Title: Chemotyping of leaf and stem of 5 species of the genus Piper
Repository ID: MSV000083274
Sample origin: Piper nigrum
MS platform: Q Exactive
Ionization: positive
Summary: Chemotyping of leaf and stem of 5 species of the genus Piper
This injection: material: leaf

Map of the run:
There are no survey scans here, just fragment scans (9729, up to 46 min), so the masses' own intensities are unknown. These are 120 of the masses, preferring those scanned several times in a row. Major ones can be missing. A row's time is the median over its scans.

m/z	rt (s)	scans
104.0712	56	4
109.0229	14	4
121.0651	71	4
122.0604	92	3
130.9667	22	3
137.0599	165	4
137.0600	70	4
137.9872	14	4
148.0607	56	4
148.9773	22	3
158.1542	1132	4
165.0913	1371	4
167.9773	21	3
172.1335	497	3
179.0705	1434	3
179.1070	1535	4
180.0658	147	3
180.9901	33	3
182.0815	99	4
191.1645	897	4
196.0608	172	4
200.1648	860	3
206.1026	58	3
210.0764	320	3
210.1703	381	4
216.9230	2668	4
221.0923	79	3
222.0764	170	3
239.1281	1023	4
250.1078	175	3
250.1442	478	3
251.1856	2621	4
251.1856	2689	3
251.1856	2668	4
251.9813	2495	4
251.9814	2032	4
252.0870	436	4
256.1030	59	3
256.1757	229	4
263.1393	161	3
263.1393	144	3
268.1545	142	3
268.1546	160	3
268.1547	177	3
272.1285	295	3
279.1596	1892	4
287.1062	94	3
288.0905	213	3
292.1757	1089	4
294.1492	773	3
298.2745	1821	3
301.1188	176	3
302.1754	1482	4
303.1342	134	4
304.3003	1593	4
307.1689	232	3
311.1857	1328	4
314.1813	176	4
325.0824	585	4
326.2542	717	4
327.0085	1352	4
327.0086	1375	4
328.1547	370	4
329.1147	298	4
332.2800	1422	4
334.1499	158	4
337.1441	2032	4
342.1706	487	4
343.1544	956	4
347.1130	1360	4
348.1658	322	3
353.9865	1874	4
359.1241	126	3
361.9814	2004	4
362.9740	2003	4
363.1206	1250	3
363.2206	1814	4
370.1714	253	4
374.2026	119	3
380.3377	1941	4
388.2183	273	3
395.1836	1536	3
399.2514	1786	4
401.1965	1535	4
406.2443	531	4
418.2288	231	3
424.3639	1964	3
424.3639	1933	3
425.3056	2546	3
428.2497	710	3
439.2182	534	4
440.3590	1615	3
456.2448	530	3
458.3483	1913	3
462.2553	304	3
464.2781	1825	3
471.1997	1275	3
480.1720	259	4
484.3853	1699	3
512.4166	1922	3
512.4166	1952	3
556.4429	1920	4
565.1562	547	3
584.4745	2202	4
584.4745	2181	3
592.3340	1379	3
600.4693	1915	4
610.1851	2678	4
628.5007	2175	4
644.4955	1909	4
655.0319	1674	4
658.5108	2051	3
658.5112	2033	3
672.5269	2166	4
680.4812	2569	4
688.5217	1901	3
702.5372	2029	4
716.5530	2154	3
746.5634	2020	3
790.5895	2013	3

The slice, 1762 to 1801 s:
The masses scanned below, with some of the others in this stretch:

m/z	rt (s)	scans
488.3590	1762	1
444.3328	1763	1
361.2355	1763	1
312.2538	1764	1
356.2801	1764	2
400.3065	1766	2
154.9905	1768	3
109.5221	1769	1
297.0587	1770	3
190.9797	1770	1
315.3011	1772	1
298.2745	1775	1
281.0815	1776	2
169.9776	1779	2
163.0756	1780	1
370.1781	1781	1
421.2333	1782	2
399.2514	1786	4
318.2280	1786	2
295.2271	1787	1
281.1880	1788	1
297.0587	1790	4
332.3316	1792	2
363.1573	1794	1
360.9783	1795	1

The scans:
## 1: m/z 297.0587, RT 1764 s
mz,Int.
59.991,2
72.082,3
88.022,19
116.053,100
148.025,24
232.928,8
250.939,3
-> C10H20N2S4, seen as [M+H]+. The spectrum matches Disulfiram, CCN(CC)C(=S)SSC(=S)N(CC)CC (MSI level 2). (Organic nitrogen compounds > Organonitrogen compounds)

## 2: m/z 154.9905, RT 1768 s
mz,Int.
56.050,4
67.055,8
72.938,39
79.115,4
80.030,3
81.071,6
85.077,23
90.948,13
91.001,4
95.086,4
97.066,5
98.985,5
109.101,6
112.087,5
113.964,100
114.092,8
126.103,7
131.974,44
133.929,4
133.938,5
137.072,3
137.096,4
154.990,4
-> Reads as iron adduct ion (FeC4H7N2O+).

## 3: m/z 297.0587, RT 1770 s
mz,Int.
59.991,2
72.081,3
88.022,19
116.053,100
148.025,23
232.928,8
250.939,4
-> Putatively Disulfiram (C10H20N2S4, [M+H]+): CCN(CC)C(=S)SSC(=S)N(CC)CC. Compound class: Organonitrogen compounds.

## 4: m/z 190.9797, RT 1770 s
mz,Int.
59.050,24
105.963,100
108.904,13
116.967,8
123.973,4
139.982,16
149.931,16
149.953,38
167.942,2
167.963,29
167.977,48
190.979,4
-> Likely inorganic or metal-containing ion.

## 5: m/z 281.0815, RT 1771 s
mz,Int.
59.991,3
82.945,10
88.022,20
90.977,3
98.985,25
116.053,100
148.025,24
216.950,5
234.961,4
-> Tentatively S-(diethylcarbamothioylsulfanyl) N,N-diethylcarbamothioate, CCN(CC)C(=O)SSC(=S)N(CC)CC or a related isomer (C10H20N2OS3, [M+H]+).
Fragment ions: 88.022 C3H6NS+ | 116.053 C5H10NS+ | 148.025 C5H10NS2+
Ranked candidates for C10H20N2OS3 [M+H]+: S-(diethylcarbamothioylsulfanyl) N,N-diethylcarbamothioate, CCN(CC)C(=O)SSC(=S)N(CC)CC 41% | other 59%

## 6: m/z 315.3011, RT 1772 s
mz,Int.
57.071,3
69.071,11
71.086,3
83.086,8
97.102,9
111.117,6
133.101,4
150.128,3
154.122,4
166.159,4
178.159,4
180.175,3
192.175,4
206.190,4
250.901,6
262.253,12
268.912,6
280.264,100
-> C18H39N2O2+; most likely C18H35NO2 as [M+NH4]+. No structure assigned.
Fragment ions: 69.071 C5H9+ | 83.086 C6H11+ | 97.102 C7H13+ | 111.117 C8H15+ | 262.253 C18H32N+ loss of 2 H2O + NH3 | 280.264 C18H34NO+ loss of H2O + NH3

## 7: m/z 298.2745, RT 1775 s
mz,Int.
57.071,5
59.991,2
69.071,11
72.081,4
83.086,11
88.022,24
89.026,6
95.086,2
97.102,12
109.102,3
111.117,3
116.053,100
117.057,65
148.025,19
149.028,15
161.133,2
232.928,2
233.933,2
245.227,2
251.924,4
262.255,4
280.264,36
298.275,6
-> The ion is C18H36NO2+. Some main peaks are unassigned, so the spectrum may be mixed.

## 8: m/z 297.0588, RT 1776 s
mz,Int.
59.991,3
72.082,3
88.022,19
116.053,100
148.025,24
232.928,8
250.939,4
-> [M+H]+, C10H20N2S4, CCN(CC)C(=S)SSC(=S)N(CC)CC, Disulfiram [level 2]. Belongs to Organic nitrogen compounds / Organonitrogen compounds.

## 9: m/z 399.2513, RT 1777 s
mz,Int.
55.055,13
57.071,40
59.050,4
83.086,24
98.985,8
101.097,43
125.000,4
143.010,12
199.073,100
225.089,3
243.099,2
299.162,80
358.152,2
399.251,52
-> [M+H]+ of C18H39O7P; best candidate, uncertain: Tri(butoxyethyl)phosphate, CCCCOCCOP(=O)(OCCOCCCC)OCCOCCCC. Likely class: Organic phosphoric acids and derivatives.
Fragment ions: 55.055 C4H7+ | 57.071 C4H9+ | 59.050 C3H7O+ | 83.086 C6H11+ | 98.985 H4O4P+ | 101.097 C6H13O+ | 143.010 C2H8O5P+ | 199.073 C6H16O5P+ | 299.162 C12H28O6P+ | 399.251 C18H40O7P+ (precursor)
Ranked candidates for C18H39O7P [M+H]+: Tri(butoxyethyl)phosphate, CCCCOCCOP(=O)(OCCOCCCC)OCCOCCCC 67% | other 33%

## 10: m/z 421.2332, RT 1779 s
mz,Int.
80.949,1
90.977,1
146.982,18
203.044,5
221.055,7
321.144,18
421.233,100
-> Elutes with scan 9, and together they fit one molecule, C18H39O7P, as [M+H]+ there and [M+Na]+ here. The ion is then C18H39NaO7P+.
Fragment ions: 146.982 C2H5NaO4P+ | 203.044 C6H13NaO4P+ | 221.055 C6H15NaO5P+ | 321.144 C12H27NaO6P+ | 421.233 C18H39NaO7P+ (precursor)
Ranked candidates for C18H39O7P [M+Na]+: Tri(butoxyethyl)phosphate, CCCCOCCOP(=O)(OCCOCCCC)OCCOCCCC 17% | other 83%

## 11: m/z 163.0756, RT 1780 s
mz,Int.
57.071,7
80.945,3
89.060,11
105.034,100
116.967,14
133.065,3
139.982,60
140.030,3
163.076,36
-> The ion is C10H11O2+.
Fragment ions: 105.034 C7H5O+ loss of C3H6O | 163.076 C10H11O2+ (precursor)

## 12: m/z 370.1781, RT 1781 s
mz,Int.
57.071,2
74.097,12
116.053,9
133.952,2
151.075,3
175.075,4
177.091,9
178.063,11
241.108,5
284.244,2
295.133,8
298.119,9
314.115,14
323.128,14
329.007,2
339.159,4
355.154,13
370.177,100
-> Best ion formula, uncertain: C20H29KNO3+. This ion alone may not settle the call.
Fragment ions: 57.071 C4H9+ | 74.097 C4H12N+ | 151.075 C9H11O2+ | 175.075 C11H11O2+ | 177.091 C11H13O2+ | 178.063 C8H13KNO+ | 295.133 C17H22KNO+• | 314.115 C16H21KNO3+ loss of C4H8 | 323.128 C18H22KNO2+• | 370.177 C20H29KNO3+ (precursor)

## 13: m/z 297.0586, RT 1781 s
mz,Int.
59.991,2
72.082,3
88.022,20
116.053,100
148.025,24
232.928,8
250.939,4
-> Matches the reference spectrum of Disulfiram. Formula C10H20N2S4, ion [M+H]+, structure C(C)N(CC)C(=S)SSC(=S)N(CC)CC. Regioisomers cannot be ruled out by MS2. Class: Organic nitrogen compounds > Organonitrogen compounds.

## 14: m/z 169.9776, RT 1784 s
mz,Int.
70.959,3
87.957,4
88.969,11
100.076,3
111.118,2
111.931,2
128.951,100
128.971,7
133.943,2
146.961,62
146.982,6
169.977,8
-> Likely inorganic or metal-containing ion.

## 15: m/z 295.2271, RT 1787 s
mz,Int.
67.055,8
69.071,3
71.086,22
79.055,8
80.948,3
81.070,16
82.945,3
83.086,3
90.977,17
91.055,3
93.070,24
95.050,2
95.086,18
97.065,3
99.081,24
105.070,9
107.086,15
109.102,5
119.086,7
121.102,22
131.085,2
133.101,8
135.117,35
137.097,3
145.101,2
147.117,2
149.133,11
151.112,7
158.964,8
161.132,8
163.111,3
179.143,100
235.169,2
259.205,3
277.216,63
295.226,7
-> C18H31O3+; most likely C18H30O3 as [M+H]+. No structure assigned.
Fragment ions: 67.055 C5H7+ | 71.086 C5H11+ | 79.055 C6H7+ | 81.070 C6H9+ | 93.070 C7H9+ | 95.086 C7H11+ | 99.081 C6H11O+ | 105.070 C8H9+ | 107.086 C8H11+ | 109.102 C8H13+ | 119.086 C9H11+ | 121.102 C9H13+ | 133.101 C10H13+ | 135.117 C10H15+ | 149.133 C11H17+ | 151.112 C10H15O+ | 161.132 C12H17+ | 179.143 C12H19O+ | 277.216 C18H29O2+ loss of H2O | 295.226 C18H31O3+ (precursor)

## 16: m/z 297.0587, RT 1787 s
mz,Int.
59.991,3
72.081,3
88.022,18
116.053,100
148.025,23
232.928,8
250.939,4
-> [M+H]+, C10H20N2S4, CCN(CC)C(=S)SSC(=S)N(CC)CC, Disulfiram [level 2] Regioisomers cannot be ruled out by MS2. (Organic nitrogen compounds / Organonitrogen compounds)

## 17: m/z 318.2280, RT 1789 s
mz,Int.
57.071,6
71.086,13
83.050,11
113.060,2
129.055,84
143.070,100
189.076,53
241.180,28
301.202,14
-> C16H32NO5+; most likely C16H28O5 as [M+NH4]+. No structure assigned.
Fragment ions: 57.071 C4H9+ | 71.086 C5H11+ | 83.050 C5H7O+ | 129.055 C6H9O3+ | 143.070 C7H11O3+ | 189.076 C8H13O5+ | 241.180 C14H25O3+ loss of C2H7NO2 | 301.202 C16H29O5+ loss of NH3

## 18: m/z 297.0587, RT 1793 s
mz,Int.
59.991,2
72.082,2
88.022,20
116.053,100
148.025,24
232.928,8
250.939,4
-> Level 2: Disulfiram | C10H20N2S4 | [M+H]+ | CCN(CC)C(=S)SSC(=S)N(CC)CC A positional isomer or stereoisomer could give the same spectrum. Belongs to Organic nitrogen compounds / Organonitrogen compounds.

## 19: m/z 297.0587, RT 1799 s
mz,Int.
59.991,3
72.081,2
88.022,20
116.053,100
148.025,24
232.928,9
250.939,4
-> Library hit: Disulfiram; C10H20N2S4; [M+H]+; CCN(CC)C(=S)SSC(=S)N(CC)CC. (Organonitrogen compounds)

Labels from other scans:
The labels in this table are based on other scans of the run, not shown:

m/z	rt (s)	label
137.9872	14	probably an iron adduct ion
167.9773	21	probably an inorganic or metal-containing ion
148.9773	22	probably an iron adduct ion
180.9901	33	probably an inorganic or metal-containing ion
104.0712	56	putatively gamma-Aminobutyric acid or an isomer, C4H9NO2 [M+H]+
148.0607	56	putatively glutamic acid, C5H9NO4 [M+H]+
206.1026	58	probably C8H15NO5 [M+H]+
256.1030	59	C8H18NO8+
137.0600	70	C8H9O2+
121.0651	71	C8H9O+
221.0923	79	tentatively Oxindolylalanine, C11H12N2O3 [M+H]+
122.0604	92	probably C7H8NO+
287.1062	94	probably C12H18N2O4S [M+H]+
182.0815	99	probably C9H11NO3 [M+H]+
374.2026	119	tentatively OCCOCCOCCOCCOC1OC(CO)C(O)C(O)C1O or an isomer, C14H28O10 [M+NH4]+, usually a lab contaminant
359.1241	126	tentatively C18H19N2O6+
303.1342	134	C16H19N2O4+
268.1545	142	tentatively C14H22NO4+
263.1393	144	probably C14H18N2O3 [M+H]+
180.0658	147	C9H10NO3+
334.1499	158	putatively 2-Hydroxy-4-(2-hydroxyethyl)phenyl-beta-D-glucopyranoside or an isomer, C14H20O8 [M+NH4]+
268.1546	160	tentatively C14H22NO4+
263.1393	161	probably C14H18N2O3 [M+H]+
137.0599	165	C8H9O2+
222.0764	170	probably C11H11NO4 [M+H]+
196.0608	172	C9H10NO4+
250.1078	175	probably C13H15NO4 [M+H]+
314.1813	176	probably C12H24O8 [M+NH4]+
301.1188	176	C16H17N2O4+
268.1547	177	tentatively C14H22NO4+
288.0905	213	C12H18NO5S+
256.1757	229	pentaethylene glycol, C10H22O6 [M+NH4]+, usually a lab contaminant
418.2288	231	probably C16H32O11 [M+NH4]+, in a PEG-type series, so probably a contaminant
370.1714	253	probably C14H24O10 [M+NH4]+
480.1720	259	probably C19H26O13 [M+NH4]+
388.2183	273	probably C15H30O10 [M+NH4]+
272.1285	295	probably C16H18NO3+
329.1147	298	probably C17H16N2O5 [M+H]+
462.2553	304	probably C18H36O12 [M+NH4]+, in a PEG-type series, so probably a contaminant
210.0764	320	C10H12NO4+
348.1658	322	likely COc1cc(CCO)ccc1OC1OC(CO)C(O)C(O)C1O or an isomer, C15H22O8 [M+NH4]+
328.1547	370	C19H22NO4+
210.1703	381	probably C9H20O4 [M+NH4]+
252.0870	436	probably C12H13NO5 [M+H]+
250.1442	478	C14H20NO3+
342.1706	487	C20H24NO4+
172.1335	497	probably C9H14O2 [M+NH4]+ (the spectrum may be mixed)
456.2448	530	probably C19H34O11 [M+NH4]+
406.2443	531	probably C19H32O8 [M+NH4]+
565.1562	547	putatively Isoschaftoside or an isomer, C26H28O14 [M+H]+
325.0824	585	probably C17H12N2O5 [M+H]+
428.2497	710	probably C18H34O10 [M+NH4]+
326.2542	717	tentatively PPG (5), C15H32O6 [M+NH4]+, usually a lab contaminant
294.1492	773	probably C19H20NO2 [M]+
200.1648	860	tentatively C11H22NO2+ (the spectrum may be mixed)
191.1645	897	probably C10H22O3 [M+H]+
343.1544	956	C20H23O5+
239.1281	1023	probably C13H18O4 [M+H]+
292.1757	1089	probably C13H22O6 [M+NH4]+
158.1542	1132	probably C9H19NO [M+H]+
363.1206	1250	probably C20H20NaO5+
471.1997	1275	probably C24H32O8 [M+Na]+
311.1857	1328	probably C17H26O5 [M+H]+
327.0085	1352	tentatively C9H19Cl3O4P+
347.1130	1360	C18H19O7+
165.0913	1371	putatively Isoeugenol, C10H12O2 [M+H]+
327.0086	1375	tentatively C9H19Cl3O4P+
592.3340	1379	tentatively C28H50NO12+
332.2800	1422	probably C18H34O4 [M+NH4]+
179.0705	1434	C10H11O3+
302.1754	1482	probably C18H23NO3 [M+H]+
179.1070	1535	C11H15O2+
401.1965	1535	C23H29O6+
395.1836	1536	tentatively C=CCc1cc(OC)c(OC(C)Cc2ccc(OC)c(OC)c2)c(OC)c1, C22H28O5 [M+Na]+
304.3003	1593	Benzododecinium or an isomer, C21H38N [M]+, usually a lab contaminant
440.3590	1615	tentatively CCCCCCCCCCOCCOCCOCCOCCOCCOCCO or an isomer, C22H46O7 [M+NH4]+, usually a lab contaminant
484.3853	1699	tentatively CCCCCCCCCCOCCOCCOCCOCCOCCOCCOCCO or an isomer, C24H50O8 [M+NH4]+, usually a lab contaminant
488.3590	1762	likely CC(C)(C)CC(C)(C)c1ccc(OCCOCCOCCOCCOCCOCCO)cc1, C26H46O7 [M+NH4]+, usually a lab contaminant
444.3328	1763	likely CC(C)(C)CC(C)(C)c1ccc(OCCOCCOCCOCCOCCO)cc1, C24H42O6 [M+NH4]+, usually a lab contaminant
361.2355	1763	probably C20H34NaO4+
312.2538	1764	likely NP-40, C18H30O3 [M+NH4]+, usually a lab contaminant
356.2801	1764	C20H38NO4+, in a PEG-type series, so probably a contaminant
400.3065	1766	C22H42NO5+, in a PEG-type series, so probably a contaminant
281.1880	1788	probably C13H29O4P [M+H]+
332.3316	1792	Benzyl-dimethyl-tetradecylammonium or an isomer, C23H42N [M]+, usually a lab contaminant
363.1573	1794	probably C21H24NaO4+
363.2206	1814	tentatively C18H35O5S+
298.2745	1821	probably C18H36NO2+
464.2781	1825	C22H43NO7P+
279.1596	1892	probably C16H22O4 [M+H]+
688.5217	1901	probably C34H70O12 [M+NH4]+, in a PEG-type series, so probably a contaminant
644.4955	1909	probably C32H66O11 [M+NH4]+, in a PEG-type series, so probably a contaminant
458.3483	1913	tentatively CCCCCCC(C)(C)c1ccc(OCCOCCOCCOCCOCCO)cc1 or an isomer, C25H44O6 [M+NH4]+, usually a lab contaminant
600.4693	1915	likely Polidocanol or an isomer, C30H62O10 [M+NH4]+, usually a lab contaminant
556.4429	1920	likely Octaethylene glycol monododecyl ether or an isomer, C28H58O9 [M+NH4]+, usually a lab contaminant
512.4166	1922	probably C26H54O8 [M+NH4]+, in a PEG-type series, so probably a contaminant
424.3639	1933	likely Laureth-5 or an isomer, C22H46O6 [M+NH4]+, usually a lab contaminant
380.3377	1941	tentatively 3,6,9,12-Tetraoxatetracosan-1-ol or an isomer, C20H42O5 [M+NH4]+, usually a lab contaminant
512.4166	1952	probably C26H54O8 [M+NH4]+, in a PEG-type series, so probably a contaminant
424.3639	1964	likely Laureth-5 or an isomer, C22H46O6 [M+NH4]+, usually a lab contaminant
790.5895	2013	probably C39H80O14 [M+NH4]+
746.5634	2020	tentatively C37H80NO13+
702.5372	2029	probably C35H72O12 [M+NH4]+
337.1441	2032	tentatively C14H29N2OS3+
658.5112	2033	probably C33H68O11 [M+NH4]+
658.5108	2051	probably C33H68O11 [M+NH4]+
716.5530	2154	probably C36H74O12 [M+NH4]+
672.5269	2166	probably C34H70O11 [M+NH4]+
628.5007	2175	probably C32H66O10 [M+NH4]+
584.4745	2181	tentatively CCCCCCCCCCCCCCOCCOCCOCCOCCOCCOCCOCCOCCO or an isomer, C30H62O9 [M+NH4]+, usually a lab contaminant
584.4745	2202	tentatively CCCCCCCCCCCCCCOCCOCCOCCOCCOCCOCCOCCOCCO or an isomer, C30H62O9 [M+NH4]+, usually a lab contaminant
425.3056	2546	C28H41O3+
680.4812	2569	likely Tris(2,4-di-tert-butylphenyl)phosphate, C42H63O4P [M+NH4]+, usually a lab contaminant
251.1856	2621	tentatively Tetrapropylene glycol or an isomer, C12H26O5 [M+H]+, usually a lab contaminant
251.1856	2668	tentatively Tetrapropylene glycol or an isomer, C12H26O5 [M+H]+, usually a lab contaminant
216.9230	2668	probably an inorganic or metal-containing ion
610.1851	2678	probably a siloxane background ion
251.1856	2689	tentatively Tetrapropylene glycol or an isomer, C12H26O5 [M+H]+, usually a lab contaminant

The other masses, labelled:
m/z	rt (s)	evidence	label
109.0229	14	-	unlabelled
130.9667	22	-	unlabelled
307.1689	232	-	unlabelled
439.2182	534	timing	probably [M+H]+ of the molecule that gives 456.2448 (C19H34O11)
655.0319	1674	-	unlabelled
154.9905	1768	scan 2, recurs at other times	probably an iron adduct ion (perhaps background, or a peak's tail)
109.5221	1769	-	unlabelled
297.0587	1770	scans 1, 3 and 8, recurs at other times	putatively Disulfiram, C10H20N2S4 [M+H]+ (perhaps background, or a peak's tail)
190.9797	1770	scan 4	probably an inorganic or metal-containing ion
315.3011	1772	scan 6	probably C18H35NO2 [M+NH4]+
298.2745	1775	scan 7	probably C18H36NO2+ (the spectrum may be mixed)
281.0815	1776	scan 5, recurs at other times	tentatively S-(diethylcarbamothioylsulfanyl) N,N-diethylcarbamothioate or an isomer, C10H20N2OS3 [M+H]+, usually a lab contaminant (perhaps background, or a peak's tail)
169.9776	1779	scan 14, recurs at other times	probably an inorganic or metal-containing ion (perhaps background, or a peak's tail)
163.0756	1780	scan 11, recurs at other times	C10H11O2+ (perhaps background, or a peak's tail)
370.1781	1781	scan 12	tentatively C20H29KNO3+
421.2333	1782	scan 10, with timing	probably [M+Na]+ of the molecule that gives 399.2514 (tentatively Tri(butoxyethyl)phosphate), usually a lab contaminant
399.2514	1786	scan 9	tentatively Tri(butoxyethyl)phosphate, C18H39O7P [M+H]+, usually a lab contaminant
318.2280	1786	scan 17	probably C16H28O5 [M+NH4]+
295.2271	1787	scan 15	probably C18H30O3 [M+H]+
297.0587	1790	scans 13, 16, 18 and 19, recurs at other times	putatively Disulfiram, C10H20N2S4 [M+H]+ (perhaps background, or a peak's tail)
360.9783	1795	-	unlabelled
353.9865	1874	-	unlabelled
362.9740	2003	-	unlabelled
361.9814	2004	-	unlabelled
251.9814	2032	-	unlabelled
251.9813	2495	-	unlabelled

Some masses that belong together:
- At 530 s, 2 masses probably come from one molecule, C19H34O11: 456.2448 [M+NH4]+ and 439.2182 [M+H]+.
- At 1786 s, 2 masses probably come from one molecule, tentatively Tri(butoxyethyl)phosphate (C18H39O7P), usually a lab contaminant: 399.2514 [M+H]+ and 421.2333 [M+Na]+.